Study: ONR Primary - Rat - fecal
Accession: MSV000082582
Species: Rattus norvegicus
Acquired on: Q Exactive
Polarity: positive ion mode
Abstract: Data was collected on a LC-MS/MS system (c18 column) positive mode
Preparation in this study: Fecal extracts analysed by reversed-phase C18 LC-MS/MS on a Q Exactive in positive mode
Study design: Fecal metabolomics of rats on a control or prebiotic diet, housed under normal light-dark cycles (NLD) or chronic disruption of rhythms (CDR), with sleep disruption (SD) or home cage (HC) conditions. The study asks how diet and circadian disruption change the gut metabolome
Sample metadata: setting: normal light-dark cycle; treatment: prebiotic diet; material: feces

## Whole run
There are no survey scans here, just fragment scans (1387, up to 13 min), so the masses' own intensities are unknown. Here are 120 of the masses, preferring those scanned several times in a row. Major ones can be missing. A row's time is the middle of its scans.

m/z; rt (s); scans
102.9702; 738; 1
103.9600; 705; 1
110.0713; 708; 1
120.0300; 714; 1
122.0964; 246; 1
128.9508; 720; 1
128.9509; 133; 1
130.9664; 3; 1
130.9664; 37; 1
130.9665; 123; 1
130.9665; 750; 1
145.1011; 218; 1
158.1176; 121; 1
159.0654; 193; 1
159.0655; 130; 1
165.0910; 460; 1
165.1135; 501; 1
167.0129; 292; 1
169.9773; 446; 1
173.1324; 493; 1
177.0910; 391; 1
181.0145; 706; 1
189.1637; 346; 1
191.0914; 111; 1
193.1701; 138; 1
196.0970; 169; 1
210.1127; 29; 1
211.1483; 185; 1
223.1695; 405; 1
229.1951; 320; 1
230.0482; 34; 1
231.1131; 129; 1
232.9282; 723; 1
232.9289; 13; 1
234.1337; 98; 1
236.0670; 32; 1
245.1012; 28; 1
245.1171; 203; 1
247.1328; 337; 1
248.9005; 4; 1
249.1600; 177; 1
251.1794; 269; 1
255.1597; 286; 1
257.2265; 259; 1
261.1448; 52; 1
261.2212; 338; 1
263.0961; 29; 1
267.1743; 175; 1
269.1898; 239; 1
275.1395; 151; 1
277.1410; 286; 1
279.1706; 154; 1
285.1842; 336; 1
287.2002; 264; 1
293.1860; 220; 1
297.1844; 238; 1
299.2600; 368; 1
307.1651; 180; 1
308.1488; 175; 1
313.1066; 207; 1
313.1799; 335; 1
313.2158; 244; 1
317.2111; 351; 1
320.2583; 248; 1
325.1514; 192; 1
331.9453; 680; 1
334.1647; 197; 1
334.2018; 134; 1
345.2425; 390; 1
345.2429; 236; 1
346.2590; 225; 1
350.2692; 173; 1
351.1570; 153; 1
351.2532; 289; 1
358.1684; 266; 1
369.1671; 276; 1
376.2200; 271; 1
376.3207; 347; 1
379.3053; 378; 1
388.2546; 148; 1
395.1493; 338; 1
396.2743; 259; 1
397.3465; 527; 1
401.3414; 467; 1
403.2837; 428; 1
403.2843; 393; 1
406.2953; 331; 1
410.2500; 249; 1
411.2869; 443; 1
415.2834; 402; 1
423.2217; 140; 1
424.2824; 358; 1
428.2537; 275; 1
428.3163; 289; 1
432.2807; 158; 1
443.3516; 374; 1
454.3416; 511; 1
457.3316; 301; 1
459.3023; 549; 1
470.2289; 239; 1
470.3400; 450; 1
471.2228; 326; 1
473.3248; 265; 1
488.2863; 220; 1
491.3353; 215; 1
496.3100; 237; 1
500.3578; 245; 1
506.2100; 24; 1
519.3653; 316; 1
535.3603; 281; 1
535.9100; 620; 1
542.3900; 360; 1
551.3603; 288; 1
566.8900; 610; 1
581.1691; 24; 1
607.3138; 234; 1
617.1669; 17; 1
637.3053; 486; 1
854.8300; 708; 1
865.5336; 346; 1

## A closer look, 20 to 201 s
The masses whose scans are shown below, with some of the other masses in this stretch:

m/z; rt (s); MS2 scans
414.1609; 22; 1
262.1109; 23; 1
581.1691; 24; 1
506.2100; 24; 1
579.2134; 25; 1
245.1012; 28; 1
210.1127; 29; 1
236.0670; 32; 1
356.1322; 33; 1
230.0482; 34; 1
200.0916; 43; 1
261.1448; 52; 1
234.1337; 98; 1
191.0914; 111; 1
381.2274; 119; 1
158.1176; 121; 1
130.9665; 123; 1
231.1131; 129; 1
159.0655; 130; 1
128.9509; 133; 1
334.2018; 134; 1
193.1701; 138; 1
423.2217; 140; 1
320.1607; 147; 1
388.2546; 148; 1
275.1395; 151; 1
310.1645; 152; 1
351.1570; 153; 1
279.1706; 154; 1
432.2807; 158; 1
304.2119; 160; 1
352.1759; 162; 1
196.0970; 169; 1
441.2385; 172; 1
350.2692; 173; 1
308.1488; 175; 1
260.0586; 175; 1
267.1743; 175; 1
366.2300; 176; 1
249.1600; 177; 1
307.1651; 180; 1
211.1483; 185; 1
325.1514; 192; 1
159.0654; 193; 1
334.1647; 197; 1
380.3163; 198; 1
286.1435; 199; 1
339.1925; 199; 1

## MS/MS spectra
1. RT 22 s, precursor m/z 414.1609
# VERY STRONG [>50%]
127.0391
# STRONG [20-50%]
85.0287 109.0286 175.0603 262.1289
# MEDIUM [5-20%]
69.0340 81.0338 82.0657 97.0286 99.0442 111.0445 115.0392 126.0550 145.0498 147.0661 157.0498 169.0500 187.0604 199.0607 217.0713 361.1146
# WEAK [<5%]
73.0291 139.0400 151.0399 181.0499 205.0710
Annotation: The ion is C15H28NO12+.
Peaks:
  m/z 361.1146 C15H21O10+ (2 H2O + NH3 lost)
  m/z 262.1289 C11H20NO6+ (C4H8O6 lost)
  m/z 217.0713 C9H13O6+ (C6H15NO6 lost)
  m/z 199.0607 C9H11O5+
  m/z 187.0604 C8H11O5+
  m/z 175.0603 C7H11O5+
  m/z 169.0500 C8H9O4+
  m/z 157.0498 C7H9O4+
  m/z 151.0399 C8H7O3+
  m/z 147.0661 C6H11O4+
  m/z 145.0498 C6H9O4+
  m/z 127.0391 C6H7O3+
  m/z 115.0392 C5H7O3+
  m/z 111.0445 C6H7O2+
  m/z 109.0286 C6H5O2+
  m/z 99.0442 C5H7O2+
  m/z 97.0286 C5H5O2+
  m/z 85.0287 C4H5O2+
  m/z 81.0338 C5H5O+
  m/z 73.0291 C3H5O2+
  m/z 69.0340 C4H5O+

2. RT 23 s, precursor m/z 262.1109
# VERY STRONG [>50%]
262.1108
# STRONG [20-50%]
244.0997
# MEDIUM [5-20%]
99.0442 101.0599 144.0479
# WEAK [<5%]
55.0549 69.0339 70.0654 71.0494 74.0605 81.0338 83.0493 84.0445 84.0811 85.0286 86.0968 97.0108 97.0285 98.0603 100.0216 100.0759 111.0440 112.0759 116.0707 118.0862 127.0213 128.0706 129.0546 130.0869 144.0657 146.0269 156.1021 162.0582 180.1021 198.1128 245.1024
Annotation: Tentative composition C11H20NO4S+.
Peaks:
  m/z 262.1108 C11H20NO4S+ precursor
  m/z 244.0997 C11H18NO3S+ (H2O lost)
  m/z 180.1021 C10H14NO2+
  m/z 162.0582 C6H12NO2S+ (C5H8O2 lost)
  m/z 156.1021 C8H14NO2+ (C3H6O2S lost)
  m/z 146.0269 C5H8NO2S+ (C6H12O2 lost)
  m/z 144.0657 C6H10NO3+ (C5H10OS lost)
  m/z 144.0479 C6H10NOS+ (C5H10O3 lost)
  m/z 130.0869 C6H12NO2+ (C5H8O2S lost)
  m/z 129.0546 C6H9O3+ (C5H11NOS lost)
  m/z 128.0706 C6H10NO2+ (C5H10O2S lost)
  m/z 127.0213 C6H7OS+ (C5H13NO3 lost)
  m/z 118.0862 C5H12NO2+ (C6H8O2S lost)
  m/z 112.0759 C6H10NO+ (C5H10O3S lost)
  m/z 101.0599 C5H9O2+ (C6H11NO2S lost)
  m/z 100.0216 C4H6NS+ (C7H14O4 lost)
  m/z 99.0442 C5H7O2+ (C6H13NO2S lost)
  m/z 97.0285 C5H5O2+ (C6H15NO2S lost)
  m/z 86.0968 C5H12N+ (C6H8O4S lost)
  m/z 85.0286 C4H5O2+ (C7H15NO2S lost)
  m/z 84.0811 C5H10N+ (C6H10O4S lost)
  m/z 83.0493 C5H7O+ (C6H13NO3S lost)
  m/z 81.0338 C5H5O+ (C6H15NO3S lost)
  m/z 69.0339 C4H5O+ (C7H15NO3S lost)
  m/z 55.0549 C4H7+

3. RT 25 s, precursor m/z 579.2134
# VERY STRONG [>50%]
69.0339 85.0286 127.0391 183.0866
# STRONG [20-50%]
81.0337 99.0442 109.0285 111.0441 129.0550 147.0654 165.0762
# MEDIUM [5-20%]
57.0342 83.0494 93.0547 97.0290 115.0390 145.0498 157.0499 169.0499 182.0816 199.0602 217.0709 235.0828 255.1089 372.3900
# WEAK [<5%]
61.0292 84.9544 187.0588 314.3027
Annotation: Likely formula C21H38O18 ([M+H]+, ion C21H39O18+).
Peaks:
  m/z 255.1089 C9H19O8+
  m/z 217.0709 C9H13O6+
  m/z 199.0602 C9H11O5+
  m/z 183.0866 C6H15O6+
  m/z 169.0499 C8H9O4+
  m/z 165.0762 C6H13O5+
  m/z 157.0499 C7H9O4+
  m/z 147.0654 C6H11O4+
  m/z 145.0498 C6H9O4+
  m/z 129.0550 C6H9O3+
  m/z 127.0391 C6H7O3+
  m/z 115.0390 C5H7O3+
  m/z 111.0441 C6H7O2+
  m/z 109.0285 C6H5O2+
  m/z 99.0442 C5H7O2+
  m/z 97.0290 C5H5O2+
  m/z 93.0547 C3H9O3+
  m/z 85.0286 C4H5O2+
  m/z 83.0494 C5H7O+
  m/z 81.0337 C5H5O+
  m/z 69.0339 C4H5O+
  m/z 61.0292 C2H5O2+
  m/z 57.0342 C3H5O+

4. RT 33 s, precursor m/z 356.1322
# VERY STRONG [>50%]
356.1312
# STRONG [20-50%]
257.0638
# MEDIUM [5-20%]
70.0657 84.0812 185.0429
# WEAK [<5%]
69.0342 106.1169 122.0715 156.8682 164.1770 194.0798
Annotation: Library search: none. Formula: undetermined. Precursor loses C6H10O5 to 194.0798. Low-mass fragments fit 122.0715 C6H8N3+, 84.0812 C5H10N+, 70.0657 C4H8N+, 69.0342 C4H5O+. Possible markers: 84.0812 (lysine or pipecolate immonium), 70.0657 (proline immonium).

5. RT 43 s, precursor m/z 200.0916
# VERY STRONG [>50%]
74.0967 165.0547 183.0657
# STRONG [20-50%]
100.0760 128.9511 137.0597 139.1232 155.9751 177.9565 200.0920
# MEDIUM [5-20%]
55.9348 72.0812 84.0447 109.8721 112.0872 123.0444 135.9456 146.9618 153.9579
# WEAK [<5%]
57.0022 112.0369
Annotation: The ion is C9H14NO4+.
Peaks:
  m/z 200.0920 C9H14NO4+ precursor
  m/z 183.0657 C9H11O4+ (NH3 lost)
  m/z 165.0547 C9H9O3+ (H2O + NH3 lost)
  m/z 137.0597 C8H9O2+ (CH5NO2 lost)
  m/z 123.0444 C7H7O2+ (C2H7NO2 lost)

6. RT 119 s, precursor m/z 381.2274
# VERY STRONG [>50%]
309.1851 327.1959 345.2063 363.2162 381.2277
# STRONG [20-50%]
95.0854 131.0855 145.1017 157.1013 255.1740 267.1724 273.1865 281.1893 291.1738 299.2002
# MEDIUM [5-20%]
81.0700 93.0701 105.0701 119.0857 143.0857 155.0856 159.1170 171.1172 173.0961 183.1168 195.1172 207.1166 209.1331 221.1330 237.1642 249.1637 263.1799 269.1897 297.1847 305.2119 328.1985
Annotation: The ion is C21H33O6+.
Peaks:
  m/z 381.2277 C21H33O6+ precursor
  m/z 363.2162 C21H31O5+ (H2O lost)
  m/z 345.2063 C21H29O4+ (2 H2O lost)
  m/z 327.1959 C21H27O3+ (3 H2O lost)
  m/z 309.1851 C21H25O2+
  m/z 305.2119 C19H29O3+ (C2H4O3 lost)
  m/z 299.2002 C20H27O2+
  m/z 297.1847 C20H25O2+
  m/z 291.1738 C21H23O+
  m/z 281.1893 C20H25O+
  m/z 269.1897 C19H25O+
  m/z 263.1799 C20H23+
  m/z 255.1740 C18H23O+
  m/z 249.1637 C19H21+
  m/z 237.1642 C18H21+
  m/z 209.1331 C16H17+
  m/z 207.1166 C16H15+
  m/z 195.1172 C15H15+
  m/z 183.1168 C14H15+
  m/z 173.0961 C12H13O+
  m/z 171.1172 C13H15+
  m/z 159.1170 C12H15+
  m/z 157.1013 C12H13+
  m/z 155.0856 C12H11+
  m/z 145.1017 C11H13+
  m/z 143.0857 C11H11+
  m/z 131.0855 C10H11+
  m/z 119.0857 C9H11+
  m/z 105.0701 C8H9+
  m/z 95.0854 C7H11+
  m/z 93.0701 C7H9+
  m/z 81.0700 C6H9+

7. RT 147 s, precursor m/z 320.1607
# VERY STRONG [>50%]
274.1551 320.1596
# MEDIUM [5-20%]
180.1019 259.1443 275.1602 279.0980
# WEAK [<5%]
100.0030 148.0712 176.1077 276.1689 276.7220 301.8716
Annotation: Likely formula C16H21N3O4 ([M+H]+, ion C16H22N3O4+).
Peaks:
  m/z 320.1596 C16H22N3O4+ precursor
  m/z 274.1551 C15H20N3O2+ (CH2O2 lost)
  m/z 259.1443 C15H19N2O2+ (CH3NO2 lost)
  m/z 180.1019 C10H14NO2+ (C6H8N2O2 lost)
  m/z 176.1077 C11H14NO+ (C5H8N2O3 lost)
  m/z 148.0712 C4H10N3O3+ (C12H12O lost)
  m/z 100.0030 C3H2NO3+

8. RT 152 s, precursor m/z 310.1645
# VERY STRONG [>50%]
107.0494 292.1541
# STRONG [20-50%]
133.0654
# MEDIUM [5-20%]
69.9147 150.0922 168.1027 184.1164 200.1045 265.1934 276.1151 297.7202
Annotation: Tentative composition C16H24NO5+.
Peaks:
  m/z 292.1541 C16H22NO4+ (H2O lost)
  m/z 168.1027 C9H14NO2+ (C7H10O3 lost)
  m/z 150.0922 C9H12NO+ (C7H12O4 lost)
  m/z 133.0654 C9H9O+ (C7H15NO4 lost)
  m/z 107.0494 C7H7O+

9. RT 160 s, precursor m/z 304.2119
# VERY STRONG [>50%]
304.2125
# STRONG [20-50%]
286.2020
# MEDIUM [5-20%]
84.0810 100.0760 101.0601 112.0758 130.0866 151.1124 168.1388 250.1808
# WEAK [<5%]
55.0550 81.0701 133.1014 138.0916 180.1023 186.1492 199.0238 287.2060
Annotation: Likely formula C15H29NO5 ([M+H]+, ion C15H30NO5+).
Peaks:
  m/z 304.2125 C15H30NO5+ precursor
  m/z 286.2020 C15H28NO4+ (H2O lost)
  m/z 250.1808 C15H24NO2+ (3 H2O lost)
  m/z 186.1492 C10H20NO2+ (C5H10O3 lost)
  m/z 168.1388 C10H18NO+ (C5H12O4 lost)
  m/z 151.1124 C10H15O+
  m/z 138.0916 C8H12NO+
  m/z 133.1014 C10H13+
  m/z 130.0866 C6H12NO2+ (C9H18O3 lost)
  m/z 112.0758 C6H10NO+ (C9H20O4 lost)
  m/z 101.0601 C5H9O2+
  m/z 100.0760 C5H10NO+
  m/z 84.0810 C5H10N+
  m/z 81.0701 C6H9+
  m/z 55.0550 C4H7+

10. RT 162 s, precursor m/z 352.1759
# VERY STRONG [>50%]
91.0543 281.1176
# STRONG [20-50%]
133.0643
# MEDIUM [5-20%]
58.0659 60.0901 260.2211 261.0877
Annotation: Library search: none. Formula candidates: C18H26NO6+, score 0.58. Assuming C18H26NO6+: fragment formulas: 281.1176 C18H17O3+, 133.0643 C9H9O+, 91.0543 C7H7+.

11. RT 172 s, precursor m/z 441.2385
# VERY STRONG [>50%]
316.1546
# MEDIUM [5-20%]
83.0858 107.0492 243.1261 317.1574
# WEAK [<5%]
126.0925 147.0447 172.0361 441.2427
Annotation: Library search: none. Formula: undetermined. Low-mass fragments fit 107.0492 C7H7O+, 83.0858 C6H11+.

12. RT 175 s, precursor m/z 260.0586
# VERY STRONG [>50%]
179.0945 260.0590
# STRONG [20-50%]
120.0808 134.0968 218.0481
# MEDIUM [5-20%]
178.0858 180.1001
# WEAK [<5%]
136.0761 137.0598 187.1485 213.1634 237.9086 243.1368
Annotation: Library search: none. Formula candidates: C10H14NO5S+, score 0.88. If right, neutral C10H13NO5S, [M+H]+. Assuming C10H14NO5S+: assigned product ions: 218.0481 C8H12NO4S+, 178.0858 C10H12NO2+, 136.0761 C8H10NO+, 134.0968 C9H12N+, 120.0808 C8H10N+. Precursor loses C2H2O to 218.0481.

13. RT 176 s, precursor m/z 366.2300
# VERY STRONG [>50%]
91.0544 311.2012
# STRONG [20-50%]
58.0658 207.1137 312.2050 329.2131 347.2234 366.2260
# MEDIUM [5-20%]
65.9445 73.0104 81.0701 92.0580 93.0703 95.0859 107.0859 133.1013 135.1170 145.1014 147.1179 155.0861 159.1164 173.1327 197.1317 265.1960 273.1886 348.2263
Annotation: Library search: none. Formula: undetermined. Low-mass fragments fit 173.1327 C13H17+, 159.1164 C12H15+, 155.0861 C12H11+, 145.1014 C11H13+, 135.1170 C10H15+, 133.1013 C10H13+, 107.0859 C8H11+, 95.0859 C7H11+, 93.0703 C7H9+, 91.0544 C7H7+, 81.0701 C6H9+, 58.0658 C3H8N+. Possible markers: 91.0544 (benzyl or tropylium).

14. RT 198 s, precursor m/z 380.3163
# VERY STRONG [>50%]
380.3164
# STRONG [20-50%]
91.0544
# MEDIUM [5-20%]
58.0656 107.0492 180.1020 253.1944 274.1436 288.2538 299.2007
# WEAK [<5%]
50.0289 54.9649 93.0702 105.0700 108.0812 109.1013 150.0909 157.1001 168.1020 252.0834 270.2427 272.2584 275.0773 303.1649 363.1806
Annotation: Tentative composition C23H42NO3+.
Peaks:
  m/z 380.3164 C23H42NO3+ precursor
  m/z 288.2538 C16H34NO3+ (C7H8 lost)
  m/z 272.2584 C16H34NO2+ (C7H8O lost)
  m/z 270.2427 C16H32NO2+ (C7H10O lost)
  m/z 180.1020 C10H14NO2+
  m/z 168.1020 C9H14NO2+
  m/z 150.0909 C9H12NO+
  m/z 109.1013 C8H13+
  m/z 108.0812 C7H10N+
  m/z 107.0492 C7H7O+
  m/z 105.0700 C8H9+
  m/z 93.0702 C7H9+
  m/z 91.0544 C7H7+
  m/z 58.0656 C3H8N+

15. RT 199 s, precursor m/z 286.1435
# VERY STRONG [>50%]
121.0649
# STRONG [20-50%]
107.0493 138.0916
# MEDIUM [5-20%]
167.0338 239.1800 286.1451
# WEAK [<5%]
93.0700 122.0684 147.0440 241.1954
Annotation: Likely 3-(4-hydroxyphenyl)-N-[2-(4-hydroxyphenyl)ethyl]propanamide, O=C(CCc1ccc(O)cc1)NCCc1ccc(O)cc1 (C17H19NO3, [M+H]+). Class: Phenols.
Structure candidates for C17H19NO3 [M+H]+, most likely first:
  71% 3-(4-hydroxyphenyl)-N-[2-(4-hydroxyphenyl)ethyl]propanamide, O=C(CCc1ccc(O)cc1)NCCc1ccc(O)cc1
  29% something else
Peaks:
  m/z 286.1451 C17H20NO3+ precursor
  m/z 147.0440 C9H7O2+ (C8H13NO lost)
  m/z 138.0916 C8H12NO+ from *NCCc1ccc(O)cc1
  m/z 121.0649 C8H9O+ from *CCc1ccc(O)cc1
  m/z 107.0493 C7H7O+ hydroxybenzyl
  m/z 93.0700 C7H9+ (C10H11NO3 lost)

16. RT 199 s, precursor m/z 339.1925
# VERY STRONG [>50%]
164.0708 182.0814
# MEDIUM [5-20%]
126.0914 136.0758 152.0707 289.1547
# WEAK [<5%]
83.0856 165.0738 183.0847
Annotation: The ion is C20H28NaO3+. This ion alone may not settle the call. Much of the strong signal is not assigned to this ion.

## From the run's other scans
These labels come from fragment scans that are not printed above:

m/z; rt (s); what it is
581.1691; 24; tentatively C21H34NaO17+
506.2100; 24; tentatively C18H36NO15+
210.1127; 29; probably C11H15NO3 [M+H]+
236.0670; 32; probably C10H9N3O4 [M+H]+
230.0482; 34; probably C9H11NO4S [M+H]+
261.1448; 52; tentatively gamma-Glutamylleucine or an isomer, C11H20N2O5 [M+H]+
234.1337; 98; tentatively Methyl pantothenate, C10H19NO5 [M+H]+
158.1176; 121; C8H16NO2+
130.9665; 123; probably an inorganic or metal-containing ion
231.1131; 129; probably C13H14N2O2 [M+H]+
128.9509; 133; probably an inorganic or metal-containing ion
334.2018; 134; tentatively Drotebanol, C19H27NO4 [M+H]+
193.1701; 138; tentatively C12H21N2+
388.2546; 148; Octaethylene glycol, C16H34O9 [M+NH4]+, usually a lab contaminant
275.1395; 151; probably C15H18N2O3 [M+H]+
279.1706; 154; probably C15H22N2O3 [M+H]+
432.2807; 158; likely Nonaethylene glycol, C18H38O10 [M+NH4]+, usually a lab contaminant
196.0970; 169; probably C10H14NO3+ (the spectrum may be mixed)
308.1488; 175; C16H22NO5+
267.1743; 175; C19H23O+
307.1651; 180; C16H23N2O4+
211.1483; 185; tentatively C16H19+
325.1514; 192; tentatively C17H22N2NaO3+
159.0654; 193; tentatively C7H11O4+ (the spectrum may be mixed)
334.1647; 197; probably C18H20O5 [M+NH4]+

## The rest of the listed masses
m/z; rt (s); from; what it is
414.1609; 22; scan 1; C15H28NO12+
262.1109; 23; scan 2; tentatively C11H20NO4S+
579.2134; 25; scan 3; probably C21H38O18 [M+H]+
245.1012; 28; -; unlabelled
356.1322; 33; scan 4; unlabelled
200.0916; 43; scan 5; C9H14NO4+
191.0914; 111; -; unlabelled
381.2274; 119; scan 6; C21H33O6+
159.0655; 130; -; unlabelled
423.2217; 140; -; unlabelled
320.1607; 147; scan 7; probably C16H21N3O4 [M+H]+
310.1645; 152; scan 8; tentatively C16H24NO5+
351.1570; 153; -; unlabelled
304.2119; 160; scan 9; probably C15H29NO5 [M+H]+
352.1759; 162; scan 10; unlabelled
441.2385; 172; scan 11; unlabelled
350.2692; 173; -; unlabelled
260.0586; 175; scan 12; unlabelled
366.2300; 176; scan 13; unlabelled
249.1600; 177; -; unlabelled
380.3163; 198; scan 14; tentatively C23H42NO3+
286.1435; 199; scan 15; likely 3-(4-hydroxyphenyl)-N-[2-(4-hydroxyphenyl)ethyl]propanamide, C17H19NO3 [M+H]+
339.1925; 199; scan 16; probably C20H28NaO3+ (the spectrum may be mixed)